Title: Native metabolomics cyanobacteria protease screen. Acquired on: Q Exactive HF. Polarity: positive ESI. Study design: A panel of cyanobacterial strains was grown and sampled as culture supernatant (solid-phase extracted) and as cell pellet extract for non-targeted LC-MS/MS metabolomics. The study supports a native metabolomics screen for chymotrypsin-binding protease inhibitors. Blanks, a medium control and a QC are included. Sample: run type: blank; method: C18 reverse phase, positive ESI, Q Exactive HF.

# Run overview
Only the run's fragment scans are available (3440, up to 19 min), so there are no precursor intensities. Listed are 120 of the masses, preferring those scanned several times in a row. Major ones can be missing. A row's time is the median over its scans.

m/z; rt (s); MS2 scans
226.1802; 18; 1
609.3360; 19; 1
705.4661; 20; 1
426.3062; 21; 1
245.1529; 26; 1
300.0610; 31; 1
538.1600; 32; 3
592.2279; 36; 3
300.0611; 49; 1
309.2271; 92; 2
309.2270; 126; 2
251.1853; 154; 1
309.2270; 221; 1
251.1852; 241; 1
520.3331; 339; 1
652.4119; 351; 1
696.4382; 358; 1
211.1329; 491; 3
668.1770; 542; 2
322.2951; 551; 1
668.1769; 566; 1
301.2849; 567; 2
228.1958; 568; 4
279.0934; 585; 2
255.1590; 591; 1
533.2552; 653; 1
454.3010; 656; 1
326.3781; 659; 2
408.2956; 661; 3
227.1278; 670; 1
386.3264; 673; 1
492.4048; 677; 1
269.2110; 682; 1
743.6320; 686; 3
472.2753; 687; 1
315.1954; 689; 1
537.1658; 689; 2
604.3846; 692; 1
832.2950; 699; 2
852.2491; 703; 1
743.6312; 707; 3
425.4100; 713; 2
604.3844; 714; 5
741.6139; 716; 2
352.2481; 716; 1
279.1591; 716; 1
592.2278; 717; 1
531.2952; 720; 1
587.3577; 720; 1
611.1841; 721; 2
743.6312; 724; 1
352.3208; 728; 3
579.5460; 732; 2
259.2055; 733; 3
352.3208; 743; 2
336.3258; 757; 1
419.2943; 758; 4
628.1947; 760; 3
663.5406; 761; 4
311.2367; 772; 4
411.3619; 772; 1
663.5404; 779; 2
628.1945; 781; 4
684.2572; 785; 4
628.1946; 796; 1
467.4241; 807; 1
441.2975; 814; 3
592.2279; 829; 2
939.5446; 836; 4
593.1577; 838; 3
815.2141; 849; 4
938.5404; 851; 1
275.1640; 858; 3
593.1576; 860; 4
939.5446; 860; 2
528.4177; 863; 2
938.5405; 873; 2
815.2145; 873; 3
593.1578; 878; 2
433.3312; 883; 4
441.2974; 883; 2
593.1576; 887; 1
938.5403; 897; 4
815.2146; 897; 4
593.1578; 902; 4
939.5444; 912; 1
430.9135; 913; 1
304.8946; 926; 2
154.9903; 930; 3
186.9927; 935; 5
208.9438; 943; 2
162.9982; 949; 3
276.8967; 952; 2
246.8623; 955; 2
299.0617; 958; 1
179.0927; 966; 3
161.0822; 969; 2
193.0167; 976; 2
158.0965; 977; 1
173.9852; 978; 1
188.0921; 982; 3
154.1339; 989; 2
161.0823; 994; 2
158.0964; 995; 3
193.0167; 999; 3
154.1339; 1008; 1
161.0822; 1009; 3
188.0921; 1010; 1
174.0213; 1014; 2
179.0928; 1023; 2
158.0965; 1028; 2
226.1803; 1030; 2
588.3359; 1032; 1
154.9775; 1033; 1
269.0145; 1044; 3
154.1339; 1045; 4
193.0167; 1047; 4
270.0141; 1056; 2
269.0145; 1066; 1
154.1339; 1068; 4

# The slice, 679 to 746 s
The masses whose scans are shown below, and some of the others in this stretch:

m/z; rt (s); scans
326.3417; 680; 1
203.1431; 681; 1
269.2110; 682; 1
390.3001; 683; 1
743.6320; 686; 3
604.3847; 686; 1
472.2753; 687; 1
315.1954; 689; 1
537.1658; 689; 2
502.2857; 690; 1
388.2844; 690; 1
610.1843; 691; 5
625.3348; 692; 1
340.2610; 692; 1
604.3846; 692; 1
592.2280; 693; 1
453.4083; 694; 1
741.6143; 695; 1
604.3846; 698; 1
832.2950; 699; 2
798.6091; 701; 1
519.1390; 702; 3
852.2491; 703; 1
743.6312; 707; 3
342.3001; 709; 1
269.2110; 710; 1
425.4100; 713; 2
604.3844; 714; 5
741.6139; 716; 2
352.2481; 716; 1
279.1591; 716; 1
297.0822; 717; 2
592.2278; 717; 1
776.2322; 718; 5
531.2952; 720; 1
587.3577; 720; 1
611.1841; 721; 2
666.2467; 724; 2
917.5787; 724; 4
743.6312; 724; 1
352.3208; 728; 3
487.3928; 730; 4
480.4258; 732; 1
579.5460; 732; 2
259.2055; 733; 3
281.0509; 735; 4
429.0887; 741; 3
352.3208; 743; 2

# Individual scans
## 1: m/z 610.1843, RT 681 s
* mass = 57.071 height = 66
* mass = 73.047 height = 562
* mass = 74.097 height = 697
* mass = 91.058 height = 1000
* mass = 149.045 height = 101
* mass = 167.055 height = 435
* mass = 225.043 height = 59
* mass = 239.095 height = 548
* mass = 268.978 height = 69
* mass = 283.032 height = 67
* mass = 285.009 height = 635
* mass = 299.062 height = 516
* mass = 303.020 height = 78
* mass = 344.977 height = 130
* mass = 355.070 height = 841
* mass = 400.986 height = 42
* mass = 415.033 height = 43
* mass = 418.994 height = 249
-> Likely siloxane background ion. Confidence 0.95.

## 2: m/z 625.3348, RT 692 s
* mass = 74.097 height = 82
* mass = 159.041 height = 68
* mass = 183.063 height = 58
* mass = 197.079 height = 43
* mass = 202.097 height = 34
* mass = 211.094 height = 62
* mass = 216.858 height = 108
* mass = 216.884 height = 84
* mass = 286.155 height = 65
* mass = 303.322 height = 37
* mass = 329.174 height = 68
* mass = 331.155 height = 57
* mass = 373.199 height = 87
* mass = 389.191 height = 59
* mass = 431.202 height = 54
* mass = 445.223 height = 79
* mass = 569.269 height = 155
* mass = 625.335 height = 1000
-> Fragments with one fitting formula: 74.097 C4H12N+.

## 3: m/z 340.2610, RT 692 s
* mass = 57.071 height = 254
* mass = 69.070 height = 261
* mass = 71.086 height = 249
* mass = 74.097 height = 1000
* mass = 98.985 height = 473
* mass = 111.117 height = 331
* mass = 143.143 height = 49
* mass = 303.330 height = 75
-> Fragments with one fitting formula: 111.117 C8H15+, 74.097 C4H12N+, 71.086 C5H11+, 69.070 C5H9+, 57.071 C4H9+.

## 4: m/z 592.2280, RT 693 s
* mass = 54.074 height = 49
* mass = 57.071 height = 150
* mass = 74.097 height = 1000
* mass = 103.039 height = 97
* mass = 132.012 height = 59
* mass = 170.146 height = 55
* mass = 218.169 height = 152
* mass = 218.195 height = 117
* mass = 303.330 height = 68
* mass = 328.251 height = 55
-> Fragments with one fitting formula: 103.039 C4H7O3+, 74.097 C4H12N+, 57.071 C4H9+.

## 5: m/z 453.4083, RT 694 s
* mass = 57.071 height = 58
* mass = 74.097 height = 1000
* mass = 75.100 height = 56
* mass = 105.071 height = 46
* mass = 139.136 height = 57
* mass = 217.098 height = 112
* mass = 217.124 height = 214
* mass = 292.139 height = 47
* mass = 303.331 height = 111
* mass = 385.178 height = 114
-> Fragments with one fitting formula: 74.097 C4H12N+, 57.071 C4H9+.

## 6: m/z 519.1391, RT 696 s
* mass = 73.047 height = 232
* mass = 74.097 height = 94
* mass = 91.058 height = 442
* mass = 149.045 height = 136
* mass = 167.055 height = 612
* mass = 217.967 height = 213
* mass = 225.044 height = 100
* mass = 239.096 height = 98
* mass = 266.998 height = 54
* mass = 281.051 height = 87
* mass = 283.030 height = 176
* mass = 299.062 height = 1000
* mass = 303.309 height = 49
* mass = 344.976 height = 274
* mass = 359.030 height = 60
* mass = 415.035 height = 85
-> Likely siloxane background ion. Confidence 0.95.

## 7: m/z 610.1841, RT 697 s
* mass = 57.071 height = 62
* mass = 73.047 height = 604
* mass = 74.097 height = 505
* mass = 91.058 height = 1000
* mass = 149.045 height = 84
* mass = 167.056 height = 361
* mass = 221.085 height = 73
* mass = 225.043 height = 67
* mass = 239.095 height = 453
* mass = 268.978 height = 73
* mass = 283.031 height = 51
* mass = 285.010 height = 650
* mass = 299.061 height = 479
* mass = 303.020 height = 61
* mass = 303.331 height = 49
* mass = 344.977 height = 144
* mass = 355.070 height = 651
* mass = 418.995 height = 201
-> Likely siloxane background ion. Confidence 0.95.

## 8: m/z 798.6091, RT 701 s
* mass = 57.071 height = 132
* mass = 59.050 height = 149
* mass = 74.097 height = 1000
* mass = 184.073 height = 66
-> Fragments with one fitting formula: 74.097 C4H12N+, 59.050 C3H7O+, 57.071 C4H9+.

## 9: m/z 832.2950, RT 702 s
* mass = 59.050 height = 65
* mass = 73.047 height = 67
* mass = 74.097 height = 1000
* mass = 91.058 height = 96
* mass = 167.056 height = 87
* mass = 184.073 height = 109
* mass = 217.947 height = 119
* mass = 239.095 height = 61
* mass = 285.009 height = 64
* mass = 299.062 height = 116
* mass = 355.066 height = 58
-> Fragments with one fitting formula: 74.097 C4H12N+, 59.050 C3H7O+.

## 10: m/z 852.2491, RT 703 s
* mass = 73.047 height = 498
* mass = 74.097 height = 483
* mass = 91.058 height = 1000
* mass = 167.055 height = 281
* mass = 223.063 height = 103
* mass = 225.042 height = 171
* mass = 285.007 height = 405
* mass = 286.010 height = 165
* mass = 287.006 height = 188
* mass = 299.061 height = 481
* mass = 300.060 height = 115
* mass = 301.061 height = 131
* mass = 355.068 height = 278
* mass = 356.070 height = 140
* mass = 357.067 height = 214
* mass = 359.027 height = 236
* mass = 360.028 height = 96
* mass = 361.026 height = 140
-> Likely siloxane background ion. Confidence 0.95.

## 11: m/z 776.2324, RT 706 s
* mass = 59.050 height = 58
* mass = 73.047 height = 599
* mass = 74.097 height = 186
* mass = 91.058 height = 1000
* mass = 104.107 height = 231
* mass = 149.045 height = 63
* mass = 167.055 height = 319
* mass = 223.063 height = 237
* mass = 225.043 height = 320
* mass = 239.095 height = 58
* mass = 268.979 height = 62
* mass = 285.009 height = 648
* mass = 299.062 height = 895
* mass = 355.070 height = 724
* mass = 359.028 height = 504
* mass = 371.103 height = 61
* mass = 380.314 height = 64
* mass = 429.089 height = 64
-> Likely siloxane background ion. Confidence 0.95.

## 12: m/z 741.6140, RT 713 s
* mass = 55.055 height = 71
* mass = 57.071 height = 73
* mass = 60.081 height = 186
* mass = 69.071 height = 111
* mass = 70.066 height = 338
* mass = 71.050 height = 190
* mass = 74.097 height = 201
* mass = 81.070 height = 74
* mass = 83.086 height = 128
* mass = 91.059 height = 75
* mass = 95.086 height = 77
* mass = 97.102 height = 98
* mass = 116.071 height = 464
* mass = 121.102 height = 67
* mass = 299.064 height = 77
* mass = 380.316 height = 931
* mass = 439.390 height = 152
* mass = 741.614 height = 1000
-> Fragments with one fitting formula: 121.102 C9H13+, 116.071 C5H10NO2+, 97.102 C7H13+, 95.086 C7H11+, 83.086 C6H11+, 81.070 C6H9+, 74.097 C4H12N+, 71.050 C4H7O+, 70.066 C4H8N+, 69.071 C5H9+, 60.081 C3H10N+, 57.071 C4H9+, 55.055 C4H7+.

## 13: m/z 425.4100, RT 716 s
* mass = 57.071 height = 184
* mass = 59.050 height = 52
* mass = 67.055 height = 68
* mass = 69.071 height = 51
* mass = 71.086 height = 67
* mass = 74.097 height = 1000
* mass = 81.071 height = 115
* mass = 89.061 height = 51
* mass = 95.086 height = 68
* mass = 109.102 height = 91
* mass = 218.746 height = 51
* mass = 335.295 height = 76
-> Ranked ion formulas (unconfirmed): C26H53N2O2+ 0.85. If right, neutral C26H52N2O2, [M+H]+. If C26H53N2O2+: assigned product ions: 109.102 C8H13+, 95.086 C7H11+, 81.071 C6H9+, 74.097 C4H12N+, 71.086 C5H11+, 69.071 C5H9+, 67.055 C5H7+, 59.050 C3H7O+, 57.071 C4H9+.

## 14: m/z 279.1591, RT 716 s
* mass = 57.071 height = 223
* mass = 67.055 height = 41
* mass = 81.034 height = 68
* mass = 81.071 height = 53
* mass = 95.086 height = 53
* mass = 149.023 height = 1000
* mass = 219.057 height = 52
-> Tentatively Dibutyl phthalate, CCCCOC(=O)c1ccccc1C(=O)OCCCC or a related isomer (C16H22O4, [M+H]+). Confidence 0.65.
Peak assignments: m/z 57.071 C4H9+; m/z 67.055 C5H7+; m/z 81.034 C5H5O+; m/z 81.071 C6H9+; m/z 95.086 C7H11+; m/z 149.023 C8H5O3+

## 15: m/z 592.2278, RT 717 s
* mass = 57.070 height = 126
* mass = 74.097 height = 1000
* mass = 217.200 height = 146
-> Fragments with one fitting formula: 74.097 C4H12N+, 57.070 C4H9+. Ranked ion formulas (unconfirmed): C43H30NO2+ 0.11.

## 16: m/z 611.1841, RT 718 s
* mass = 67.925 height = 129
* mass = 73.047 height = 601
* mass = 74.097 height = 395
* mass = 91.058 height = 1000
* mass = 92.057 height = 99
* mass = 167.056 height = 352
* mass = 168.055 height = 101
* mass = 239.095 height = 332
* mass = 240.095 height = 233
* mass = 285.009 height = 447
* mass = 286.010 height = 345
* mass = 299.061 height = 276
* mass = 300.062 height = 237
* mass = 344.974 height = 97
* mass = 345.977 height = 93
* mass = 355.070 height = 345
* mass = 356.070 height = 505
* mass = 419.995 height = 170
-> Likely siloxane background ion. Confidence 0.95.

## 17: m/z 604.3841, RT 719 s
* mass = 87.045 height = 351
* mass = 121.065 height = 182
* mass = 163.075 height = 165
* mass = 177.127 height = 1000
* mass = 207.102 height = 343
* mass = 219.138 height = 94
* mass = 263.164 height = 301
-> [M+NH4]+ of C34H50O8, probably Cc1cc(CCC(=O)OCCOCCOCCOC(=O)CCc2cc(C)c(O)c(C(C)(C)C)c2)cc(C(C)(C)C)c1O. Confidence 0.85. Likely class: Benzene and substituted derivatives.
Peak assignments: m/z 87.045 C4H7O2+; m/z 121.065 C8H9O+; m/z 163.075 C10H11O2+; m/z 177.127 C12H17O+ (piece *Cc1cc(C)c(O)c(C(C)(C)C)c1); m/z 207.102 C12H15O3+; m/z 219.138 C14H19O2+ (piece *C(=O)CCc1cc(C)c(O)c(C(C)(C)C)c1); m/z 263.164 C16H23O3+ (piece *CCOC(=O)CCc1cc(C)c(O)c(C(C)(C)C)c1)
Possible structures for C34H50O8 [M+NH4]+ (probability): 85% Cc1cc(CCC(=O)OCCOCCOCCOC(=O)CCc2cc(C)c(O)c(C(C)(C)C)c2)cc(C(C)(C)C)c1O; 15% not listed

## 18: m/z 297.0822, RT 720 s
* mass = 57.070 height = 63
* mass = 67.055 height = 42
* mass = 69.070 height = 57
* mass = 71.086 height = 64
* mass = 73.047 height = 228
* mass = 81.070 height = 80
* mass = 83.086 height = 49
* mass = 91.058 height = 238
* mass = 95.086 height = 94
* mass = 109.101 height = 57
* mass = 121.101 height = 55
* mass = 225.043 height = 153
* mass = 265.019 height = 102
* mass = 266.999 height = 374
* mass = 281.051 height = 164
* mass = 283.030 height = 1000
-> Fragments with one fitting formula: 95.086 C7H11+, 81.070 C6H9+, 71.086 C5H11+, 69.070 C5H9+, 57.070 C4H9+.

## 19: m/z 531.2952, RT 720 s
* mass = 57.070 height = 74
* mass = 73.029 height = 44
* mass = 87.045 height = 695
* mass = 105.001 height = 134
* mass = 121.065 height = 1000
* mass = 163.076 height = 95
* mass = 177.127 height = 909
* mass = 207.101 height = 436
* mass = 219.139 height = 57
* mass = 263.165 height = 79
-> [M+H]+ of C30H42O8, probably Cc1cc(CCC(=O)OCCOCCOCCOC(=O)CCc2cc(C)c(O)c(C(C)(C)C)c2)ccc1O. Confidence 0.71. Likely class: Benzene and substituted derivatives.
Peak assignments: m/z 57.070 C4H9+ (piece *C(C)(C)C); m/z 73.029 C3H5O2+; m/z 87.045 C4H7O2+; m/z 121.065 C8H9O+ (piece *Cc1ccc(O)c(C)c1); m/z 163.076 C10H11O2+ (piece *C(=O)CCc1ccc(O)c(C)c1); m/z 177.127 C12H17O+ (piece *Cc1cc(C)c(O)c(C(C)(C)C)c1); m/z 207.101 C12H15O3+ (piece *CCOC(=O)CCc1ccc(O)c(C)c1); m/z 219.139 C14H19O2+ (piece *C(=O)CCc1cc(C)c(O)c(C(C)(C)C)c1); m/z 263.165 C16H23O3+ (piece *CCOC(=O)CCc1cc(C)c(O)c(C(C)(C)C)c1)
Possible structures for C30H42O8 [M+H]+ (probability): 71% Cc1cc(CCC(=O)OCCOCCOCCOC(=O)CCc2cc(C)c(O)c(C(C)(C)C)c2)ccc1O; 29% not listed

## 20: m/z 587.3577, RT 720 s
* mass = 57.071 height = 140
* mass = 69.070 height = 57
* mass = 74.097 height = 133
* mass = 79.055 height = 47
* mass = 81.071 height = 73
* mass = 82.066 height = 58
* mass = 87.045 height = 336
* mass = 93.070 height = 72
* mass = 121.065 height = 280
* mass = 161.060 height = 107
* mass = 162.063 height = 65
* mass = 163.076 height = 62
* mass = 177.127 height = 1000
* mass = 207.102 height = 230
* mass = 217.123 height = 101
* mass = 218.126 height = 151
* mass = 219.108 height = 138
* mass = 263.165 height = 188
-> [M+H]+ of C34H50O8, probably Cc1cc(CCC(=O)OCCOCCOCCOC(=O)CCc2cc(C)c(O)c(C(C)(C)C)c2)cc(C(C)(C)C)c1O. Confidence 0.87.
Peak assignments: m/z 57.071 C4H9+ (piece *C(C)(C)C); m/z 69.070 C5H9+; m/z 79.055 C6H7+; m/z 81.071 C6H9+; m/z 87.045 C4H7O2+; m/z 93.070 C7H9+; m/z 121.065 C8H9O+; m/z 161.060 C10H9O2+; m/z 163.076 C10H11O2+; m/z 177.127 C12H17O+ (piece *Cc1cc(C)c(O)c(C(C)(C)C)c1); m/z 207.102 C12H15O3+; m/z 217.123 C14H17O2+; m/z 263.165 C16H23O3+ (piece *CCOC(=O)CCc1cc(C)c(O)c(C(C)(C)C)c1)
Possible structures for C34H50O8 [M+H]+ (probability): 87% Cc1cc(CCC(=O)OCCOCCOCCOC(=O)CCc2cc(C)c(O)c(C(C)(C)C)c2)cc(C(C)(C)C)c1O; 13% not listed

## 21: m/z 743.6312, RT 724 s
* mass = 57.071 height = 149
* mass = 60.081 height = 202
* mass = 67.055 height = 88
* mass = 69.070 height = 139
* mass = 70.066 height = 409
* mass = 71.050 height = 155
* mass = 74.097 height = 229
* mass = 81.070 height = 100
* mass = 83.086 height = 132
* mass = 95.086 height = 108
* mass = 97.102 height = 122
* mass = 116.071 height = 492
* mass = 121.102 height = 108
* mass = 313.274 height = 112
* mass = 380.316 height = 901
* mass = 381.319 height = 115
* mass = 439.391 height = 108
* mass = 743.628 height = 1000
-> Fragments with one fitting formula: 121.102 C9H13+, 116.071 C5H10NO2+, 97.102 C7H13+, 95.086 C7H11+, 83.086 C6H11+, 81.070 C6H9+, 74.097 C4H12N+, 71.050 C4H7O+, 70.066 C4H8N+, 69.070 C5H9+, 67.055 C5H7+, 60.081 C3H10N+, 57.071 C4H9+. Ranked ion formulas (unconfirmed): C46H83N2O5+ 0.19.

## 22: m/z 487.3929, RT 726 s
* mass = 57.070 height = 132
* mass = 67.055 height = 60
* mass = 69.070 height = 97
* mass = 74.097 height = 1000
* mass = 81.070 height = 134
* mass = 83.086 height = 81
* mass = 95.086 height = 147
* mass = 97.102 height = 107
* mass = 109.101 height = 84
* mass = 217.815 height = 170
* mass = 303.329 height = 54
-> Ranked ion formulas (unconfirmed): C27H55N2O3S+ 0.72. If right, neutral C27H54N2O3S, [M+H]+. If C27H55N2O3S+: assigned ions: 109.101 C8H13+, 97.102 C7H13+, 95.086 C7H11+, 83.086 C6H11+, 81.070 C6H9+, 74.097 C4H12N+, 69.070 C5H9+, 67.055 C5H7+, 57.070 C4H9+.

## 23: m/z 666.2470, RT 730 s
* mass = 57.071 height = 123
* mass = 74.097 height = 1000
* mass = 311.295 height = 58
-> Fragments with one fitting formula: 74.097 C4H12N+, 57.071 C4H9+.

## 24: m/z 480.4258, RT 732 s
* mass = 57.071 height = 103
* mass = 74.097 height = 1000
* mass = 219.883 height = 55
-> Fragments with one fitting formula: 74.097 C4H12N+, 57.071 C4H9+.

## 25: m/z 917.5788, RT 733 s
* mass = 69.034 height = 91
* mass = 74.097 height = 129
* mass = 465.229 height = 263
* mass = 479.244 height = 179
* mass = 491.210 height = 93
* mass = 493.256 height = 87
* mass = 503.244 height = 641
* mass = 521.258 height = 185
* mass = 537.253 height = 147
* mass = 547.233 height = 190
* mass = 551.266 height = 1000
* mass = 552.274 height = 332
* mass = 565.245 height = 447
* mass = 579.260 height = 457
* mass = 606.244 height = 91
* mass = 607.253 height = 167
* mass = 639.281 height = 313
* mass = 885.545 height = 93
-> Ion formula probably C56H77N4O7+. Confidence 0.54.
Peak assignments: m/z 69.034 C4H5O+; m/z 74.097 C4H12N+; m/z 493.256 C37H33O+; m/z 537.253 C32H33N4O4+; m/z 551.266 C33H35N4O4+; m/z 565.245 C33H33N4O5+; m/z 579.260 C34H35N4O5+; m/z 639.281 C36H39N4O7+
Possible structures for C56H76N4O7 [M+H]+ (probability): 27% C=Cc1c(C)c2cc3nc(c4c5nc(cc6[nH]c(cc1[nH]2)c(C)c6CC)C(C)=C5C(=O)OC4(OC)C(=O)OC)C(CCC(=O)OCC=C(C)CCCC(C)CCCC(C)CCCC(C)C)C3C; 4% C=Cc1c2[nH]c(c1C)C=C1N=C(C(=C(O)C(=O)OC)C3=NC(=CC4=NC(=C2)C(C)=C4CC)C(C)=C3C(=O)OC)C(CCC(=O)OCC=C(C)CCCC(C)CCCC(C)CCCC(C)C)C1C; 69% not listed

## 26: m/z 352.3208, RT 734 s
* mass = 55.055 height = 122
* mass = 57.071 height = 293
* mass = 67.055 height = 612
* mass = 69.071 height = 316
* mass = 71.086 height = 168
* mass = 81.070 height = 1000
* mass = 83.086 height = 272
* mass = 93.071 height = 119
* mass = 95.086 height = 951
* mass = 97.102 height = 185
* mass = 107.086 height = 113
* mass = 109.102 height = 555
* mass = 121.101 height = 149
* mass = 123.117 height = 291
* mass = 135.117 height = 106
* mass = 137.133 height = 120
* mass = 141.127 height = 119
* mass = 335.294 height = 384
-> Tentatively the lipid FA 22:3 (C22H38O2, [M+NH4]+). Confidence 0.51.
Peak assignments: m/z 55.055 C4H7+; m/z 57.071 C4H9+; m/z 67.055 C5H7+; m/z 69.071 C5H9+; m/z 71.086 C5H11+; m/z 81.070 C6H9+; m/z 83.086 C6H11+; m/z 93.071 C7H9+; m/z 95.086 C7H11+; m/z 97.102 C7H13+; m/z 107.086 C8H11+; m/z 109.102 C8H13+; m/z 121.101 C9H13+; m/z 123.117 C9H15+; m/z 135.117 C10H15+; m/z 137.133 C10H17+; m/z 141.127 C9H17O+; m/z 335.294 C22H39O2+ (loss of NH3)

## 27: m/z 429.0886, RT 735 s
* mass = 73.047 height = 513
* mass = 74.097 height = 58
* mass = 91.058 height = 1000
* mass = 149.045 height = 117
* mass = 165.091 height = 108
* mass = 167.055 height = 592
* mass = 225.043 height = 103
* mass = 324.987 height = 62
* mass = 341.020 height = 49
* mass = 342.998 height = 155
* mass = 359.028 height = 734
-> Likely siloxane background ion. Confidence 0.95.

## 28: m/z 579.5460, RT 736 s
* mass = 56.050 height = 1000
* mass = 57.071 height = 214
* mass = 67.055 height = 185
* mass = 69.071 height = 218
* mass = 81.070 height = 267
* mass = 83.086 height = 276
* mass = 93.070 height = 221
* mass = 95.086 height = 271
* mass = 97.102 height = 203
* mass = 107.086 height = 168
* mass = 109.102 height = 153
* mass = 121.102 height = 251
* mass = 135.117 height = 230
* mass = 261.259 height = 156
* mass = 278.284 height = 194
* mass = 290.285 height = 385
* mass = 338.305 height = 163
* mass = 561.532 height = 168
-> Ranked ion formulas (unconfirmed): C36H71N2O3+ 0.88. If right, neutral C36H70N2O3, [M+H]+. If C36H71N2O3+: fragments: 338.305 C21H40NO2+, 290.285 C20H36N+, 278.284 C19H36N+, 261.259 C19H33+, 135.117 C10H15+, 121.102 C9H13+, 109.102 C8H13+, 107.086 C8H11+, 97.102 C7H13+, 95.086 C7H11+, 93.070 C7H9+, 83.086 C6H11+, 81.070 C6H9+, 69.071 C5H9+, 67.055 C5H7+, 57.071 C4H9+, 56.050 C3H6N+.

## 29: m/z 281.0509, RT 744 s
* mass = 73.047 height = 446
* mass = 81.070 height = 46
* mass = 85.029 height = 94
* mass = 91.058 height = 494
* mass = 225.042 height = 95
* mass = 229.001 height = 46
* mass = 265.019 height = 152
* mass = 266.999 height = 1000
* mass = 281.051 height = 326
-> Likely siloxane background ion. Confidence 0.95.

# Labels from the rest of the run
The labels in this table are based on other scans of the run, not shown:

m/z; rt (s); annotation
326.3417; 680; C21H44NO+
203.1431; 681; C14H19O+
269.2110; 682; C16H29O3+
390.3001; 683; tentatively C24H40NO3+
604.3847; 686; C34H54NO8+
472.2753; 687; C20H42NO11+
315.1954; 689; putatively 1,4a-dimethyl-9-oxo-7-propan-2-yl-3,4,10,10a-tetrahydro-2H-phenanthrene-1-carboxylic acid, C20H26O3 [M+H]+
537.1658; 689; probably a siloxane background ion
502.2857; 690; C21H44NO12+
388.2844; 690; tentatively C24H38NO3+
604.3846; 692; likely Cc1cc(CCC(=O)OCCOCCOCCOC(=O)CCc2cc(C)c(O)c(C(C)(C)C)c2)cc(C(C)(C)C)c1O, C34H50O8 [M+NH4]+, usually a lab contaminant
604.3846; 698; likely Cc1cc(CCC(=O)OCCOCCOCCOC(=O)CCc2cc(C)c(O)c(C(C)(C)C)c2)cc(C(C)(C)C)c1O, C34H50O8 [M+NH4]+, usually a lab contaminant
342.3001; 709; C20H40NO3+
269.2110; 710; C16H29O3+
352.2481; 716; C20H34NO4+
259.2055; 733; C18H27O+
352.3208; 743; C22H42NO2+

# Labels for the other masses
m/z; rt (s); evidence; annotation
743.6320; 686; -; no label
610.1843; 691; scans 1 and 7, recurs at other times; probably a siloxane background ion (perhaps background, or a peak's tail)
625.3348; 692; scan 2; no label
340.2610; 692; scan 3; no label
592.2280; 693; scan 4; no label
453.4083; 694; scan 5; no label
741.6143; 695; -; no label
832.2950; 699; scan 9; no label
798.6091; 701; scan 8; no label
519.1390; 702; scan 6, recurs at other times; probably a siloxane background ion (perhaps background, or a peak's tail)
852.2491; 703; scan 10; probably a siloxane background ion
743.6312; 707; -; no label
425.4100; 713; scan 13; no label
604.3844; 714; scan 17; likely Cc1cc(CCC(=O)OCCOCCOCCOC(=O)CCc2cc(C)c(O)c(C(C)(C)C)c2)cc(C(C)(C)C)c1O, C34H50O8 [M+NH4]+, usually a lab contaminant
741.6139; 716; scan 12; no label
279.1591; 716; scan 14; tentatively Dibutyl phthalate or an isomer, C16H22O4 [M+H]+, usually a lab contaminant
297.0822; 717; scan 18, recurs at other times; no label (perhaps background, or a peak's tail)
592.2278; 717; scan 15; no label
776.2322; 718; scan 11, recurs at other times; probably a siloxane background ion (perhaps background, or a peak's tail)
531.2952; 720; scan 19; likely Cc1cc(CCC(=O)OCCOCCOCCOC(=O)CCc2cc(C)c(O)c(C(C)(C)C)c2)ccc1O, C30H42O8 [M+H]+, usually a lab contaminant
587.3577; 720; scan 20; likely Cc1cc(CCC(=O)OCCOCCOCCOC(=O)CCc2cc(C)c(O)c(C(C)(C)C)c2)cc(C(C)(C)C)c1O, C34H50O8 [M+H]+, usually a lab contaminant
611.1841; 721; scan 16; probably a siloxane background ion
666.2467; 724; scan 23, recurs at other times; no label (perhaps background, or a peak's tail)
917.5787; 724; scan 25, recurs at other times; tentatively C56H77N4O7+ (perhaps background, or a peak's tail)
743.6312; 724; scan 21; no label
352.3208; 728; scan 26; tentatively FA 22:3, C22H38O2 [M+NH4]+
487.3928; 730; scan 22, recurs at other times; no label (perhaps background, or a peak's tail)
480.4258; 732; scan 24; no label
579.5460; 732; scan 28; no label
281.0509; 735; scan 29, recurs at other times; probably a siloxane background ion (perhaps background, or a peak's tail)
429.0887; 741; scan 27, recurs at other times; probably a siloxane background ion (perhaps background, or a peak's tail)